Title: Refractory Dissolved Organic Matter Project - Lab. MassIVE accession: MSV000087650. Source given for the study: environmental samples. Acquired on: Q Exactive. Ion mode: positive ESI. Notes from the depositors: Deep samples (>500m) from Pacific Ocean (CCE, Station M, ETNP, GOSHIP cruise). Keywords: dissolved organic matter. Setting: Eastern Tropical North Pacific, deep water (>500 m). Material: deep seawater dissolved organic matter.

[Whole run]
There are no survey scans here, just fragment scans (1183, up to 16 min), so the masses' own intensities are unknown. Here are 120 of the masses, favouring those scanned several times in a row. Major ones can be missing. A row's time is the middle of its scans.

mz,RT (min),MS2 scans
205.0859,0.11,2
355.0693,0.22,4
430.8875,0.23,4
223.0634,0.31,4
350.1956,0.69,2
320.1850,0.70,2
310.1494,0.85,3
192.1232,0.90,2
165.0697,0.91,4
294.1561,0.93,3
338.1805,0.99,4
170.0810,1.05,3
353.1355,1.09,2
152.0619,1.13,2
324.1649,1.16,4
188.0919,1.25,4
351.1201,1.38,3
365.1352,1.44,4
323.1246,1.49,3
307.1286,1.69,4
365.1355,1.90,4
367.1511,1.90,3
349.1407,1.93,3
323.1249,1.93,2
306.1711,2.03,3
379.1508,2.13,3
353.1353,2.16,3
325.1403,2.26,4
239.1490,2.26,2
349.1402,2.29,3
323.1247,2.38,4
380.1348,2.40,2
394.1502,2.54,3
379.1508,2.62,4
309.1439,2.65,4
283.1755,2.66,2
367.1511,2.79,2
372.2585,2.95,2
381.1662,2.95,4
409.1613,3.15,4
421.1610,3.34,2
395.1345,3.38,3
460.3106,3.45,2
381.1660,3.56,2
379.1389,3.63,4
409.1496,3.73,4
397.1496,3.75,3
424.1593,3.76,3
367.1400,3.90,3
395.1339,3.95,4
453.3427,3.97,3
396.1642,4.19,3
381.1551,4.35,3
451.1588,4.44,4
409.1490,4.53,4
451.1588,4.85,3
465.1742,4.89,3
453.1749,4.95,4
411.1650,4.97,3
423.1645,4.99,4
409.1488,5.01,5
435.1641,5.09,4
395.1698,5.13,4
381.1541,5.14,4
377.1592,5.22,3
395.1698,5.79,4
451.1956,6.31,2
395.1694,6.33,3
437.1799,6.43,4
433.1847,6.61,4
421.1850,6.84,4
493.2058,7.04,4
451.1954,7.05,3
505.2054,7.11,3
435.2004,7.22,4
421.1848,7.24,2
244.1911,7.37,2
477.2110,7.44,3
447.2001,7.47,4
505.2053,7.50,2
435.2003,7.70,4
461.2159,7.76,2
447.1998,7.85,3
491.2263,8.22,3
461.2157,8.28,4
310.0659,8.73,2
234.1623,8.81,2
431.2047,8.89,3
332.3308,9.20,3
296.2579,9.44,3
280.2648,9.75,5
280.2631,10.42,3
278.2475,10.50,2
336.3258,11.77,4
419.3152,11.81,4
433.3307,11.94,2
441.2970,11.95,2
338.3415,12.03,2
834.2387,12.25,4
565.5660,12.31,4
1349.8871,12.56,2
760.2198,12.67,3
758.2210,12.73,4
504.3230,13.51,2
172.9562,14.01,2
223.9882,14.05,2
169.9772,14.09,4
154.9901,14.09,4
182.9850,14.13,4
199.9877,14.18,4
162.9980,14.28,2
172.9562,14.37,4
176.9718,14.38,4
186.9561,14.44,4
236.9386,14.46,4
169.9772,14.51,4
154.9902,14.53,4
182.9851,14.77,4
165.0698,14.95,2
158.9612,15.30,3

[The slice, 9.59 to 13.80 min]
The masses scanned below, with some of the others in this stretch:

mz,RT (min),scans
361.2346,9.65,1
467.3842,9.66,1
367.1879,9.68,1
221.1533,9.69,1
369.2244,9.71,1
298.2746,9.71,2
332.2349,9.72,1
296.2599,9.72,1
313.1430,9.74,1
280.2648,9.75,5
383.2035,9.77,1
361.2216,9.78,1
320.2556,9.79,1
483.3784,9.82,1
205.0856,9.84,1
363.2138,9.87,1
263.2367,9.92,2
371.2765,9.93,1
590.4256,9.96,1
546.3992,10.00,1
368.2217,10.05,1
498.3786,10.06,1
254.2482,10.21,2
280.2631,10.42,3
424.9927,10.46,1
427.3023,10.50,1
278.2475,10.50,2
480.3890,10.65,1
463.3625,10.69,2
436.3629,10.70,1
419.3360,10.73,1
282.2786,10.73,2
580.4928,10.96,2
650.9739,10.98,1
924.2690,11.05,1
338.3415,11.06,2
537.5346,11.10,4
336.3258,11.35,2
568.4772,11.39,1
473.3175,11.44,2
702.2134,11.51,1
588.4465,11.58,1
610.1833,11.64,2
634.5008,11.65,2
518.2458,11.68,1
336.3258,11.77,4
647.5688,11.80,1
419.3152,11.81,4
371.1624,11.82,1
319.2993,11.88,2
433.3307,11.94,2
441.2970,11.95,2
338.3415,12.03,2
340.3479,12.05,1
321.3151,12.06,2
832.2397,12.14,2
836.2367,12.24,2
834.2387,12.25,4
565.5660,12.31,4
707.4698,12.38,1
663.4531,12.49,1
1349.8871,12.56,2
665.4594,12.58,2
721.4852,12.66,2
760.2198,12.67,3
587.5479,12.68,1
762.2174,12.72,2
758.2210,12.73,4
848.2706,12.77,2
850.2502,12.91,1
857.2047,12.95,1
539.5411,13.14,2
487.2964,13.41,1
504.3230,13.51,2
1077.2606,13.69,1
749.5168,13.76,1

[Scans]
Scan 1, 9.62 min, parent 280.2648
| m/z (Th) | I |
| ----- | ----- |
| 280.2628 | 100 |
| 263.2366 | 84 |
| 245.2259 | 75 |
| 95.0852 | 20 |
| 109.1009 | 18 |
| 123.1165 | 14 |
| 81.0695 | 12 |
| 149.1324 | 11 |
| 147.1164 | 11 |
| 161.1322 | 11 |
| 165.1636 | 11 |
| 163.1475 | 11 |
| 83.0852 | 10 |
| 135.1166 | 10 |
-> Losses from the precursor: NH3 to 263.2366. By mass alone: 165.1636 C12H21+, 163.1475 C12H19+, 149.1324 C11H17+, 135.1166 C10H15+, 123.1165 C9H15+, 109.1009 C8H13+, 95.0852 C7H11+, 83.0852 C6H11+, 81.0695 C6H9+.

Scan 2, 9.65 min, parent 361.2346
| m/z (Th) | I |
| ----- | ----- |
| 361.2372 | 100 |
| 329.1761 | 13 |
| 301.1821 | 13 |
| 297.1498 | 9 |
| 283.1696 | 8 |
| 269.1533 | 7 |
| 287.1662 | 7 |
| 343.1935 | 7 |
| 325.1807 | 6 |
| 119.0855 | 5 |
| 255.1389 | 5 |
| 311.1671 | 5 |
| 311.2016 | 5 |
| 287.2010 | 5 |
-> Tentative composition C22H33O4+.

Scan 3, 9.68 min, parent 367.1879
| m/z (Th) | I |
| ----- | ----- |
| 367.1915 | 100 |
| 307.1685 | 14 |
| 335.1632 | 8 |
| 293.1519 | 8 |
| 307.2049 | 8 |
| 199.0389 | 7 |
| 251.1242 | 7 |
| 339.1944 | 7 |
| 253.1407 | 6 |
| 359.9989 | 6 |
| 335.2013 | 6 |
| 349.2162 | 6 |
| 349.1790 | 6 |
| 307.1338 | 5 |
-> Not annotated.

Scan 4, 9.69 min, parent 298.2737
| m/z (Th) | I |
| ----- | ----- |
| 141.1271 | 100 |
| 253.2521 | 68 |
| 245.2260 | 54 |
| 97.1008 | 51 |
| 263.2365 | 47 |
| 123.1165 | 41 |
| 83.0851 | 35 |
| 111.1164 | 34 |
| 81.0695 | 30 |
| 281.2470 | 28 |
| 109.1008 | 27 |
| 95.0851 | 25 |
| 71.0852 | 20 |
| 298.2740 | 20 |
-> Ion formula C18H36NO2+; adduct and structure open. Confidence 0.98.
Fragment ions:
- m/z 71.0852 C5H11+
- m/z 81.0695 C6H9+
- m/z 83.0851 C6H11+
- m/z 95.0851 C7H11+
- m/z 97.1008 C7H13+
- m/z 109.1008 C8H13+ loss of C10H23NO2
- m/z 111.1164 C8H15+ loss of C10H21NO2
- m/z 123.1165 C9H15+ loss of C9H21NO2
- m/z 141.1271 C9H17O+ loss of C9H19NO
- m/z 245.2260 C18H29+ loss of 2 H2O + NH3
- m/z 253.2521 C17H33O+ loss of CH3NO
- m/z 263.2365 C18H31O+ loss of H2O + NH3
- m/z 281.2470 C18H33O2+ loss of NH3
- m/z 298.2740 C18H36NO2+ precursor

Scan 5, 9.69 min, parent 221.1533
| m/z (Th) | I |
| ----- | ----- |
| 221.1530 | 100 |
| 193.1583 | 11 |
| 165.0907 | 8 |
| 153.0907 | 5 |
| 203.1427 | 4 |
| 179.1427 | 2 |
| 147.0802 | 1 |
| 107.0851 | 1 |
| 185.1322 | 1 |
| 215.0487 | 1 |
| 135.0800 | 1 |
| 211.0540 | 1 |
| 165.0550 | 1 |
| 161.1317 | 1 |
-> Ion formula C14H21O2+; adduct and structure open. Confidence 1.00.
Fragment ions:
- m/z 107.0851 C8H11+ loss of C6H10O2
- m/z 135.0800 C9H11O+ loss of C5H10O
- m/z 147.0802 C10H11O+ loss of C4H10O
- m/z 153.0907 C9H13O2+ loss of C5H8
- m/z 161.1317 C12H17+ loss of C2H4O2
- m/z 165.0907 C10H13O2+ loss of C4H8
- m/z 179.1427 C12H19O+ loss of C2H2O
- m/z 185.1322 C14H17+ loss of 2 H2O
- m/z 193.1583 C13H21O+ loss of CO
- m/z 203.1427 C14H19O+ loss of H2O
- m/z 221.1530 C14H21O2+ precursor

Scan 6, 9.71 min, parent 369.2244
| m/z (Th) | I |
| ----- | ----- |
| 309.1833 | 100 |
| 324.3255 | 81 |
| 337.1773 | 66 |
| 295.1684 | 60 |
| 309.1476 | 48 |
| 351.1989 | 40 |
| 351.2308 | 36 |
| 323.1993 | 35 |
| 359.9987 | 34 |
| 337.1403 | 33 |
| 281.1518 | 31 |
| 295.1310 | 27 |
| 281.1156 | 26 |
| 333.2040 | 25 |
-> Unknown.

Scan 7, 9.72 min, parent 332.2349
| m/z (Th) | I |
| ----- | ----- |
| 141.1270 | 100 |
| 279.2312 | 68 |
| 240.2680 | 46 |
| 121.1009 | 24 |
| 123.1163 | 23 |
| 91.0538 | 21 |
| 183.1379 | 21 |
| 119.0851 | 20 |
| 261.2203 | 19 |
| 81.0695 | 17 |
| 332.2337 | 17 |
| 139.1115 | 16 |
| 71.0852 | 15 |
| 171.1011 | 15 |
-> By mass alone: 141.1270 C9H17O+, 139.1115 C9H15O+, 123.1163 C9H15+, 121.1009 C9H13+, 119.0851 C9H11+, 91.0538 C7H7+, 81.0695 C6H9+, 71.0852 C5H11+. Often a marker: 91.0538 (benzyl or tropylium); isomers are possible.

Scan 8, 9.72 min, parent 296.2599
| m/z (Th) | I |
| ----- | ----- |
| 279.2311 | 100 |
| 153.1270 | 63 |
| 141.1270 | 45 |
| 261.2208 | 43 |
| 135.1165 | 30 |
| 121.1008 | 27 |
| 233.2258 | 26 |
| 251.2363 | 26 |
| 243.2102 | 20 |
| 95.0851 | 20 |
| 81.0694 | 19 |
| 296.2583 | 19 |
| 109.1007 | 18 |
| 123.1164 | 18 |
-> By mass alone: 153.1270 C10H17O+, 141.1270 C9H17O+, 135.1165 C10H15+, 123.1164 C9H15+, 121.1008 C9H13+, 109.1007 C8H13+, 95.0851 C7H11+, 81.0694 C6H9+.

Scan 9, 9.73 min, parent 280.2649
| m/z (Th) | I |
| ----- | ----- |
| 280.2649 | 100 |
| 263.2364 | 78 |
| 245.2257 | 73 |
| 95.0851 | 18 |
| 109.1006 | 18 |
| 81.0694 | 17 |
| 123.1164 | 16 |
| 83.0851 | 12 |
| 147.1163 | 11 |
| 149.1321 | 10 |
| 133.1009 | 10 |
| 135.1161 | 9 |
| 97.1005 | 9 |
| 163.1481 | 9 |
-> By mass alone: 163.1481 C12H19+, 149.1321 C11H17+, 123.1164 C9H15+, 109.1006 C8H13+, 95.0851 C7H11+, 83.0851 C6H11+, 81.0694 C6H9+.

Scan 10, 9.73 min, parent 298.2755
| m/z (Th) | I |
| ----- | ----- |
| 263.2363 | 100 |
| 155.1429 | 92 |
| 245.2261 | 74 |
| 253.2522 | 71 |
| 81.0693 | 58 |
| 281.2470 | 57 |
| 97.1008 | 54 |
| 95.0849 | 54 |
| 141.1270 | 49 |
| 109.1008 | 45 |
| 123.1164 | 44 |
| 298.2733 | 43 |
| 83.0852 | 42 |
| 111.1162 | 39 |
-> Tentative composition C18H36NO2+. Confidence 0.79.
Fragment ions:
- m/z 81.0693 C6H9+
- m/z 83.0852 C6H11+
- m/z 95.0849 C7H11+
- m/z 97.1008 C7H13+
- m/z 109.1008 C8H13+ loss of C10H23NO2
- m/z 111.1162 C8H15+ loss of C10H21NO2
- m/z 123.1164 C9H15+ loss of C9H21NO2
- m/z 141.1270 C9H17O+ loss of C9H19NO
- m/z 155.1429 C10H19O+ loss of C8H17NO
- m/z 245.2261 C18H29+ loss of 2 H2O + NH3
- m/z 253.2522 C17H33O+ loss of CH3NO
- m/z 263.2363 C18H31O+ loss of H2O + NH3
- m/z 281.2470 C18H33O2+ loss of NH3
- m/z 298.2733 C18H36NO2+ precursor

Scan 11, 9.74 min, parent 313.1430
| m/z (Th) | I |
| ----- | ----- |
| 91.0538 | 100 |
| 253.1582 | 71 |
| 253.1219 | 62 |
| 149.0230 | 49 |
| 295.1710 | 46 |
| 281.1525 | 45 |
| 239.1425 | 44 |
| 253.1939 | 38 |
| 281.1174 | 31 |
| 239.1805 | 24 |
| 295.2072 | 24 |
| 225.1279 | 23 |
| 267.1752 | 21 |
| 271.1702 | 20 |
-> Ion formula C19H21O4+; adduct and structure open.

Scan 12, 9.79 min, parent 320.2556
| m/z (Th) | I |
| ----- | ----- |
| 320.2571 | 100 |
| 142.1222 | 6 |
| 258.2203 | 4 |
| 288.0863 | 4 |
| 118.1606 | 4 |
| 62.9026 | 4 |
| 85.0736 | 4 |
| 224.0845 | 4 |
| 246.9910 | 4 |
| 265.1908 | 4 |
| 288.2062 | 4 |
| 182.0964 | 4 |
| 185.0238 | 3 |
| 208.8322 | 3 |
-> Tentative composition C18H35NNaO2+. This ion alone may not settle the call.

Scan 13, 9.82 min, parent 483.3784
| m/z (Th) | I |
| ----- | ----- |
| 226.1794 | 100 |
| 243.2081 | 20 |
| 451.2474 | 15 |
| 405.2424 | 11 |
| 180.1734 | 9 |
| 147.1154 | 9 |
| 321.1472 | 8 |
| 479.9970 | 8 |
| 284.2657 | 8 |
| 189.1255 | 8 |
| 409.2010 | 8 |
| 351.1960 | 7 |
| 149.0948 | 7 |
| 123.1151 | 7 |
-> Tentative composition C27H51N2O5+. Confidence 0.55.
Fragment ions:
- m/z 147.1154 C11H15+
- m/z 149.0948 C10H13O+
- m/z 180.1734 C12H22N+
- m/z 226.1794 C13H24NO2+

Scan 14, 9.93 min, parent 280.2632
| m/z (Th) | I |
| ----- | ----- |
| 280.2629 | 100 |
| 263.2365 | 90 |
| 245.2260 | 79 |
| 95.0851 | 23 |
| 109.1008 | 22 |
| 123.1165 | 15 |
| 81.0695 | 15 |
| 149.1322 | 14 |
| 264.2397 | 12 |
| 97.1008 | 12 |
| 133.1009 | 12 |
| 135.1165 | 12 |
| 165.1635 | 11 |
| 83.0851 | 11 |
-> Tentatively the lipid FA 18:2 amide (C18H33NO, [M+H]+). Confidence 0.67.
Fragment ions:
- m/z 81.0695 C6H9+ loss of C12H25NO
- m/z 83.0851 C6H11+ loss of C12H23NO
- m/z 95.0851 C7H11+ loss of C11H23NO
- m/z 97.1008 C7H13+ loss of C11H21NO
- m/z 109.1008 C8H13+ loss of C10H21NO
- m/z 123.1165 C9H15+ loss of C9H19NO
- m/z 133.1009 C10H13+
- m/z 135.1165 C10H15+ loss of C8H19NO
- m/z 149.1322 C11H17+ loss of C7H17NO
- m/z 165.1635 C12H21+ loss of C6H13NO
- m/z 245.2260 C18H29+ loss of H2O + NH3
- m/z 263.2365 C18H31O+ loss of NH3
- m/z 280.2629 C18H34NO+ precursor

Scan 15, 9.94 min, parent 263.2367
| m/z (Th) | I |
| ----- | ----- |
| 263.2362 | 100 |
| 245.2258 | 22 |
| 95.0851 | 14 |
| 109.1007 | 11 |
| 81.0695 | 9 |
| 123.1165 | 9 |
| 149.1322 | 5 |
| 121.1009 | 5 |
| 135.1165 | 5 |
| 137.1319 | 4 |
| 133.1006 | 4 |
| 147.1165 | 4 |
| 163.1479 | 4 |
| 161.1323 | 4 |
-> Ion formula C18H31O+; adduct and structure open. Confidence 1.00. Likely class: Fatty Acyls.
Fragment ions:
- m/z 81.0695 C6H9+ loss of C12H22O
- m/z 95.0851 C7H11+ loss of C11H20O
- m/z 109.1007 C8H13+ loss of C10H18O
- m/z 121.1009 C9H13+ loss of C9H18O
- m/z 123.1165 C9H15+ loss of C9H16O
- m/z 133.1006 C10H13+ loss of C8H18O
- m/z 135.1165 C10H15+ loss of C8H16O
- m/z 137.1319 C10H17+ loss of C8H14O
- m/z 147.1165 C11H15+ loss of C7H16O
- m/z 149.1322 C11H17+ loss of C7H14O
- m/z 161.1323 C12H17+ loss of C6H14O
- m/z 163.1479 C12H19+ loss of C6H12O
- m/z 245.2258 C18H29+ loss of H2O
- m/z 263.2362 C18H31O+ precursor

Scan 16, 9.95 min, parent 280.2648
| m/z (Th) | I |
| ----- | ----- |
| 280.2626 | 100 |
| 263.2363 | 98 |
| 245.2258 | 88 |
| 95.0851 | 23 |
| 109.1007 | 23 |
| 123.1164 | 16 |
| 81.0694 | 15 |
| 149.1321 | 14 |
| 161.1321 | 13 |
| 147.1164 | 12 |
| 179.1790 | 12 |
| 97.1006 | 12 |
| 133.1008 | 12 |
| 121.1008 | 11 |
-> By mass alone: 149.1321 C11H17+, 123.1164 C9H15+, 121.1008 C9H13+, 109.1007 C8H13+, 97.1006 C7H13+, 95.0851 C7H11+, 81.0694 C6H9+.

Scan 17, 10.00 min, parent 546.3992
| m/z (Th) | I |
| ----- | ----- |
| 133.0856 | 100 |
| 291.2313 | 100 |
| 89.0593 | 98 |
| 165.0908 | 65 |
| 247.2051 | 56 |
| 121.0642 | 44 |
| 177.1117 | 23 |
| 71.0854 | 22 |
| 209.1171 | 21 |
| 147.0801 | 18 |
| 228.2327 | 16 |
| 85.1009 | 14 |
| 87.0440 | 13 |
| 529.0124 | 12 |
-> Likely formula C29H52O8 ([M+NH4]+, ion C29H56NO8+). Confidence 0.95. Likely class: Phenol ethers.
Structure candidates for C29H52O8 [M+NH4]+, most likely first:
- CCCCCCCCCc1ccc(OCCOCCOCCOCCOCCOCCOCCO)cc1: 0.49
- CCCCCCC(C)(C)c1ccc(OCCOCCOCCOCCOCCOCCOCCO)cc1: 0.06
- CCC(C)CCC(CC)c1ccc(OCCOCCOCCOCCOCCOCCOCCO)cc1: 0.05
- CC(C)CCCCCCc1ccc(OCCOCCOCCOCCOCCOCCOCCO)cc1: 0.03
- none of these: 0.37
Fragment ions:
- m/z 71.0854 C5H11+
- m/z 85.1009 C6H13+
- m/z 87.0440 C4H7O2+
- m/z 121.0642 C8H9O+
- m/z 147.0801 C10H11O+
- m/z 165.0908 C10H13O2+
- m/z 209.1171 C12H17O3+
- m/z 247.2051 C17H27O+
- m/z 291.2313 C19H31O2+

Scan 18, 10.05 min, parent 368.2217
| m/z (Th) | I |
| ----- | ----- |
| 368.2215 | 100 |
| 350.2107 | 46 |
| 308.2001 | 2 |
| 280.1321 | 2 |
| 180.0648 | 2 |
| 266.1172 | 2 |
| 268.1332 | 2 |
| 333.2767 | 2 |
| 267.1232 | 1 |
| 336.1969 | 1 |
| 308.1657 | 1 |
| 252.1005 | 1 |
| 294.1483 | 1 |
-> Ion formula C23H30NO3+; adduct and structure open. Confidence 0.93.
Fragment ions:
- m/z 180.0648 C9H10NO3+ loss of C14H20
- m/z 280.1321 C18H18NO2+ loss of C5H12O
- m/z 308.2001 C21H26NO+ loss of C2H4O2
- m/z 350.2107 C23H28NO2+ loss of H2O
- m/z 368.2215 C23H30NO3+ precursor

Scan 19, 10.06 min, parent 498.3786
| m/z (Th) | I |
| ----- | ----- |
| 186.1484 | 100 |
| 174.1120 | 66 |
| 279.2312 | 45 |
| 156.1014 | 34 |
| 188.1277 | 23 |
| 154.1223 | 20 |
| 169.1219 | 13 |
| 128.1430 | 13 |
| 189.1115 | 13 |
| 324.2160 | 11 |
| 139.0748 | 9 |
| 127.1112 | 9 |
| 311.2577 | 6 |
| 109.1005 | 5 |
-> Ion formula C28H52NO6+; adduct and structure open. Confidence 0.99. Likely class: Fatty Acyls.
Fragment ions:
- m/z 109.1005 C8H13+
- m/z 127.1112 C8H15O+
- m/z 128.1430 C8H18N+
- m/z 139.0748 C8H11O2+
- m/z 154.1223 C9H16NO+
- m/z 156.1014 C8H14NO2+
- m/z 169.1219 C10H17O2+
- m/z 174.1120 C8H16NO3+
- m/z 186.1484 C10H20NO2+
- m/z 188.1277 C9H18NO3+
- m/z 189.1115 C9H17O4+
- m/z 279.2312 C18H31O2+
- m/z 311.2577 C19H35O3+ loss of C9H17NO3
- m/z 324.2160 C18H30NO4+ loss of C10H22O2

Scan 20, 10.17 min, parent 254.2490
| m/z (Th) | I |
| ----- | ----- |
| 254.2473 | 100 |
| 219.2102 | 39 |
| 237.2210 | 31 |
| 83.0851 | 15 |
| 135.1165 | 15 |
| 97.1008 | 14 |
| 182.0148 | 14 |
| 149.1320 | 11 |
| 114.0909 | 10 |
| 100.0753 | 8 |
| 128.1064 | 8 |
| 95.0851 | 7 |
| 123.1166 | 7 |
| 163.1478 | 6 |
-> Losses from the precursor: NH3 to 237.2210, H2O + NH3 to 219.2102. By mass alone: 128.1064 C7H14NO+, 123.1166 C9H15+, 114.0909 C6H12NO+, 100.0753 C5H10NO+, 97.1008 C7H13+, 95.0851 C7H11+, 83.0851 C6H11+.

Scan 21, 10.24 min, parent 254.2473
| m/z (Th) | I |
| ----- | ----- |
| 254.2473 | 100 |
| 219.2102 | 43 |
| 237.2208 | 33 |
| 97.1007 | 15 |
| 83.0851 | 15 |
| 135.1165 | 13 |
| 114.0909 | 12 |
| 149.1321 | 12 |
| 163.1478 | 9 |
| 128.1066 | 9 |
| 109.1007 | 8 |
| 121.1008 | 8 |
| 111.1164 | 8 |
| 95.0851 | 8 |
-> Likely formula C16H31NO ([M+H]+, ion C16H32NO+). Confidence 0.90. Likely class: Fatty Acyls.
Fragment ions:
- m/z 83.0851 C6H11+ loss of C10H21NO
- m/z 95.0851 C7H11+ loss of C9H21NO
- m/z 97.1007 C7H13+ loss of C9H19NO
- m/z 109.1007 C8H13+ loss of C8H19NO
- m/z 111.1164 C8H15+ loss of C8H17NO
- m/z 114.0909 C6H12NO+ loss of C10H20
- m/z 121.1008 C9H13+
- m/z 128.1066 C7H14NO+ loss of C9H18
- m/z 135.1165 C10H15+
- m/z 219.2102 C16H27+ loss of H2O + NH3
- m/z 237.2208 C16H29O+ loss of NH3
- m/z 254.2473 C16H32NO+ precursor

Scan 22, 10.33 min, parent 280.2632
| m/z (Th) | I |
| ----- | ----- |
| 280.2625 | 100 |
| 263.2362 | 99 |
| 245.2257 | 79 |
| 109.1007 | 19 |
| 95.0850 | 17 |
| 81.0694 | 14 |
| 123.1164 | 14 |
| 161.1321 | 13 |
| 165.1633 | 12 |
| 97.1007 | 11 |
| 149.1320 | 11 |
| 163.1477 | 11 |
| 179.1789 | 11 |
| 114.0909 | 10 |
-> Tentatively the lipid FA 18:2 amide (C18H33NO, [M+H]+). Confidence 0.61.
Fragment ions:
- m/z 81.0694 C6H9+ loss of C12H25NO
- m/z 95.0850 C7H11+ loss of C11H23NO
- m/z 97.1007 C7H13+ loss of C11H21NO
- m/z 109.1007 C8H13+ loss of C10H21NO
- m/z 114.0909 C6H12NO+ loss of C12H22
- m/z 123.1164 C9H15+ loss of C9H19NO
- m/z 149.1320 C11H17+ loss of C7H17NO
- m/z 163.1477 C12H19+ loss of C6H15NO
- m/z 165.1633 C12H21+ loss of C6H13NO
- m/z 179.1789 C13H23+ loss of C5H11NO
- m/z 245.2257 C18H29+ loss of H2O + NH3
- m/z 263.2362 C18H31O+ loss of NH3
- m/z 280.2625 C18H34NO+ precursor

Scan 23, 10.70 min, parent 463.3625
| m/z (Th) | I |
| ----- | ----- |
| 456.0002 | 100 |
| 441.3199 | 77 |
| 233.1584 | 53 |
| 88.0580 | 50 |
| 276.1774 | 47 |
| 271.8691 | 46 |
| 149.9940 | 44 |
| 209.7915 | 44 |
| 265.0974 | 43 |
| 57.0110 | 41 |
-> Tentative composition C25H51O7+. This scan alone may not settle the call.

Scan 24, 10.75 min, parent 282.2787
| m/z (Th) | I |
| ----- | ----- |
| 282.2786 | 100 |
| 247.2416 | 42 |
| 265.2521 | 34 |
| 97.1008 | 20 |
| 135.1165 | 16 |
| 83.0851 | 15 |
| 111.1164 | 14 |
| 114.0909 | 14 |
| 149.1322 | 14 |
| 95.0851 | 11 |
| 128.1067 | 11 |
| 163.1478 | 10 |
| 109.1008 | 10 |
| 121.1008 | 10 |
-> Tentatively the lipid FA 18:1 amide (C18H35NO, [M+H]+). Confidence 0.52.
Fragment ions:
- m/z 83.0851 C6H11+ loss of C12H25NO
- m/z 95.0851 C7H11+ loss of C11H25NO
- m/z 97.1008 C7H13+ loss of C11H23NO
- m/z 109.1008 C8H13+ loss of C10H23NO
- m/z 111.1164 C8H15+ loss of C10H21NO
- m/z 114.0909 C6H12NO+ loss of C12H24
- m/z 121.1008 C9H13+
- m/z 128.1067 C7H14NO+ loss of C11H22
- m/z 135.1165 C10H15+
- m/z 149.1322 C11H17+
- m/z 247.2416 C18H31+ loss of H2O + NH3
- m/z 265.2521 C18H33O+ loss of NH3
- m/z 282.2786 C18H36NO+ precursor

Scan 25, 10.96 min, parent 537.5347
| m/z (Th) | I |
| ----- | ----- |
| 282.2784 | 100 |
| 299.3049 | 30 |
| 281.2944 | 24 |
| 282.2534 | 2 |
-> [M+H]+ of C34H68N2O2; probably N-[2-(hexadecanoylamino)ethyl]hexadecanamide, CCCCCCCCCCCCCCCC(=O)NCCNC(=O)CCCCCCCCCCCCCCC or a near isomer. Confidence 0.73. Likely class: Fatty Acyls.
Fragment ions:
- m/z 281.2944 C18H37N2+
- m/z 282.2784 C18H36NO+
- m/z 299.3049 C18H39N2O+

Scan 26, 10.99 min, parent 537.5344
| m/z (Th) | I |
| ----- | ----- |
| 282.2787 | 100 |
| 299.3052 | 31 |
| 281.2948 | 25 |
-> [M+H]+ of C34H68N2O2; probably N-[2-(hexadecanoylamino)ethyl]hexadecanamide, CCCCCCCCCCCCCCCC(=O)NCCNC(=O)CCCCCCCCCCCCCCC or a near isomer. Confidence 0.73.
Fragment ions:
- m/z 281.2948 C18H37N2+
- m/z 282.2787 C18H36NO+
- m/z 299.3052 C18H39N2O+

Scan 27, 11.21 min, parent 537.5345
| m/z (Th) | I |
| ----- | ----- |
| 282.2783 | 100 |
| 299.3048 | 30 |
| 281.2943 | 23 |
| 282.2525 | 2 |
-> [M+H]+ of C34H68N2O2; probably N-[2-(hexadecanoylamino)ethyl]hexadecanamide, CCCCCCCCCCCCCCCC(=O)NCCNC(=O)CCCCCCCCCCCCCCC or a near isomer. Confidence 0.73. Likely class: Fatty Acyls.
Fragment ions:
- m/z 281.2943 C18H37N2+
- m/z 282.2783 C18H36NO+
- m/z 299.3048 C18H39N2O+

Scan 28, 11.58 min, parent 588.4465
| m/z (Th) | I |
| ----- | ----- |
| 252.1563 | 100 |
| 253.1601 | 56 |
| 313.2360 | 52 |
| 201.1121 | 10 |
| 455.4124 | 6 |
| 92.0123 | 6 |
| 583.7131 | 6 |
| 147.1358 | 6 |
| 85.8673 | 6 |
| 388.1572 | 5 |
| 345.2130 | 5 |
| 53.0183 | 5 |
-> Likely formula C32H58O8 ([M+NH4]+, ion C32H62NO8+). This ion alone may not settle the call. Confidence 0.85.
Fragment ions:
- m/z 201.1121 C10H17O4+
- m/z 313.2360 C18H33O4+

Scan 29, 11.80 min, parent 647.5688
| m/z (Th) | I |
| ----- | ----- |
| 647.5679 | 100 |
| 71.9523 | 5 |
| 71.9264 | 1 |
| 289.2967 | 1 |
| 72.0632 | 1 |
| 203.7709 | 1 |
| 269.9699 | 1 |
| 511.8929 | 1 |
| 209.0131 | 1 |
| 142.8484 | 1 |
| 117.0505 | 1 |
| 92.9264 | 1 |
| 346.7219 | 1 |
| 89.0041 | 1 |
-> Likely inorganic or metal-containing ion. Confidence 0.65.

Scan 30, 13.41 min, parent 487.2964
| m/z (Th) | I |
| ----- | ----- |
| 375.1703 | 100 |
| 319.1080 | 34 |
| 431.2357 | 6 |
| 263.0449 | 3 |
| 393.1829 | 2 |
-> Tentatively CC(C)(C)c1cc2c(c(C(C)(C)C)c1)OP(=O)(O)Oc1c(cc(C(C)(C)C)cc1C(C)(C)C)C2 (C29H43O4P, [M+H]+). Confidence 0.53. Likely class: Organic phosphoric acids and derivatives.
Structure candidates for C29H43O4P [M+H]+, most likely first:
- CC(C)(C)c1cc2c(c(C(C)(C)C)c1)OP(=O)(O)Oc1c(cc(C(C)(C)C)cc1C(C)(C)C)C2: 0.53
- CC(C)(C)c1ccc2c(C(C)(C)C)c1Cc1c(C(C)(C)C)ccc(c1C(C)(C)C)OP(=O)(O)O2: 0.04
- COP1(=O)Oc2c(cc(C(C)(C)C)cc2C(C)(C)C)-c2cc(C(C)(C)C)cc(C(C)(C)C)c2O1: 0.04
- CC(C)(C)c1cc2c(c(C(C)(C)C)c1)Cc1c(cc(C(C)(C)C)cc1C(C)(C)C)OP(=O)(O)O2: 0.04
- none of these: 0.35
Fragment ions:
- m/z 319.1080 C17H20O4P+ loss of C12H24
- m/z 375.1703 C21H28O4P+ loss of C8H16

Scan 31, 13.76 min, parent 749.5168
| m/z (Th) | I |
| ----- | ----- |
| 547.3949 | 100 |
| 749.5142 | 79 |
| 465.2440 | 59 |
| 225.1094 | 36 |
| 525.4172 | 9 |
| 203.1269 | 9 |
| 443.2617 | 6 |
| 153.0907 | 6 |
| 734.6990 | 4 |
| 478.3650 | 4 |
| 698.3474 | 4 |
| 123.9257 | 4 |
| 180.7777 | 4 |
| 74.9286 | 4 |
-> Ranked ion formulas (unconfirmed): C41H74NaO10+, score 0.37. By mass alone: 153.0907 C9H13O2+.

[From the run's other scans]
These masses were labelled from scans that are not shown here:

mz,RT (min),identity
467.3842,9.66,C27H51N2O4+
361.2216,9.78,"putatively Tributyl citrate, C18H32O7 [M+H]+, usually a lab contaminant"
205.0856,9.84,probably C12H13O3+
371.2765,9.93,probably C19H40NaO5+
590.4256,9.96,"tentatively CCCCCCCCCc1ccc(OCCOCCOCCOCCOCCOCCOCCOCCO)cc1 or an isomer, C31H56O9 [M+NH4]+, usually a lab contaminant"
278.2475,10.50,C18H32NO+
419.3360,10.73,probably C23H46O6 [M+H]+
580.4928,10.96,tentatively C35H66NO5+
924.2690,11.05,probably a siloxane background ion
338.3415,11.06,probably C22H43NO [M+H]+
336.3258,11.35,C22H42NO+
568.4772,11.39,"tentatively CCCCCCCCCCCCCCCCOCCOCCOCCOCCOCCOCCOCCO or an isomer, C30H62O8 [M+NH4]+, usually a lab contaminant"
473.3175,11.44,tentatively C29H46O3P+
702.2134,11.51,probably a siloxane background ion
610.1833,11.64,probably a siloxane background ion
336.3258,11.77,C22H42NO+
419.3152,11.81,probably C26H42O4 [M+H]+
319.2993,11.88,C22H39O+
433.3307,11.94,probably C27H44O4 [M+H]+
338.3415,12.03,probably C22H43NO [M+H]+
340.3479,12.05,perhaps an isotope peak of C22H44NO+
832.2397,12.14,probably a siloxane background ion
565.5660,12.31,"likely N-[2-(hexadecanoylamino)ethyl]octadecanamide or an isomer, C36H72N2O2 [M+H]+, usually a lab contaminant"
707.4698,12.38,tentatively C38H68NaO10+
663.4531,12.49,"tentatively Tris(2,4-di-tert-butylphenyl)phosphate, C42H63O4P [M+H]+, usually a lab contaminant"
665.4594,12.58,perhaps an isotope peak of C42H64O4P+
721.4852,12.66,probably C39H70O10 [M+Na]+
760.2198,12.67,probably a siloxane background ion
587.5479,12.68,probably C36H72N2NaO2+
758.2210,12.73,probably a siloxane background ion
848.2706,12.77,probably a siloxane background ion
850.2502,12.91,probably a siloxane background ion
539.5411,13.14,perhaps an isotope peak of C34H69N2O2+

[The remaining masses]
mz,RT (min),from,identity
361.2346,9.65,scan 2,tentatively C22H33O4+
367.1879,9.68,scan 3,unknown
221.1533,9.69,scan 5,C14H21O2+
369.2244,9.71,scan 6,unknown
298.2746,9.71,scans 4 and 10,C18H36NO2+
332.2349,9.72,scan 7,unknown
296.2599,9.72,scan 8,unknown
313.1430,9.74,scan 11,probably C19H21O4+
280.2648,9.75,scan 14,"tentatively FA 18:2 amide, C18H33NO [M+H]+, usually a lab contaminant"
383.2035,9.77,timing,"probably [M+Na]+ of the molecule that gives 361.2216 (putatively Tributyl citrate), usually a lab contaminant"
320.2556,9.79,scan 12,tentatively C18H35NNaO2+
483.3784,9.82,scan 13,tentatively C27H51N2O5+
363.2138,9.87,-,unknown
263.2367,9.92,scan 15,C18H31O+
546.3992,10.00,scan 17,probably C29H52O8 [M+NH4]+
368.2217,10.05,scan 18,C23H30NO3+
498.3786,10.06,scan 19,C28H52NO6+
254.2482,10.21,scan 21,probably C16H31NO [M+H]+
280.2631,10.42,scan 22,"tentatively FA 18:2 amide, C18H33NO [M+H]+"
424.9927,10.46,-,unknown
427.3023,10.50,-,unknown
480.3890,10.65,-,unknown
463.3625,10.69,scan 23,tentatively C25H51O7+
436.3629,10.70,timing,probably [M+NH4]+ of the molecule that gives 419.3360 (C23H46O6)
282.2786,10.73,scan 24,"tentatively FA 18:1 amide, C18H35NO [M+H]+, usually a lab contaminant"
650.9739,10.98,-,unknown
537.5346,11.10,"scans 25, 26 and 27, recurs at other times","likely N-[2-(hexadecanoylamino)ethyl]hexadecanamide or an isomer, C34H68N2O2 [M+H]+, usually a lab contaminant (perhaps background, or a peak's tail)"
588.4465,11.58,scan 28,probably C32H58O8 [M+NH4]+
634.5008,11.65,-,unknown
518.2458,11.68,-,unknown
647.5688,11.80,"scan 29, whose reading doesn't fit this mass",unknown
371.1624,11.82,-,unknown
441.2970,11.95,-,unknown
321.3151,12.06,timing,probably [M+H-NH3]+ of the molecule that gives 338.3415 (C22H43NO)
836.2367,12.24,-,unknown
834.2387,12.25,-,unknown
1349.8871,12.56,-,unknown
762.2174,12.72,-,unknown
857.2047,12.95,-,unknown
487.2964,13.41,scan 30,"tentatively CC(C)(C)c1cc2c(c(C(C)(C)C)c1)OP(=O)(O)Oc1c(cc(C(C)(C)C)cc1C(C)(C)C)C2, C29H43O4P [M+H]+, usually a lab contaminant"
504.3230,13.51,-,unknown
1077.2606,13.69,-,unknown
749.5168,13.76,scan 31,unknown

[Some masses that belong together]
- At 9.78 min, 2 masses probably come from one molecule, putatively Tributyl citrate (C18H32O7), usually a lab contaminant: 361.2216 [M+H]+ and 383.2035 [M+Na]+.
- At 10.73 min, 2 masses probably come from one molecule, C23H46O6: 419.3360 [M+H]+ and 436.3629 [M+NH4]+.
- At 12.03 min, 2 masses probably come from one molecule, C22H43NO: 338.3415 [M+H]+ and 321.3151 [M+H-NH3]+.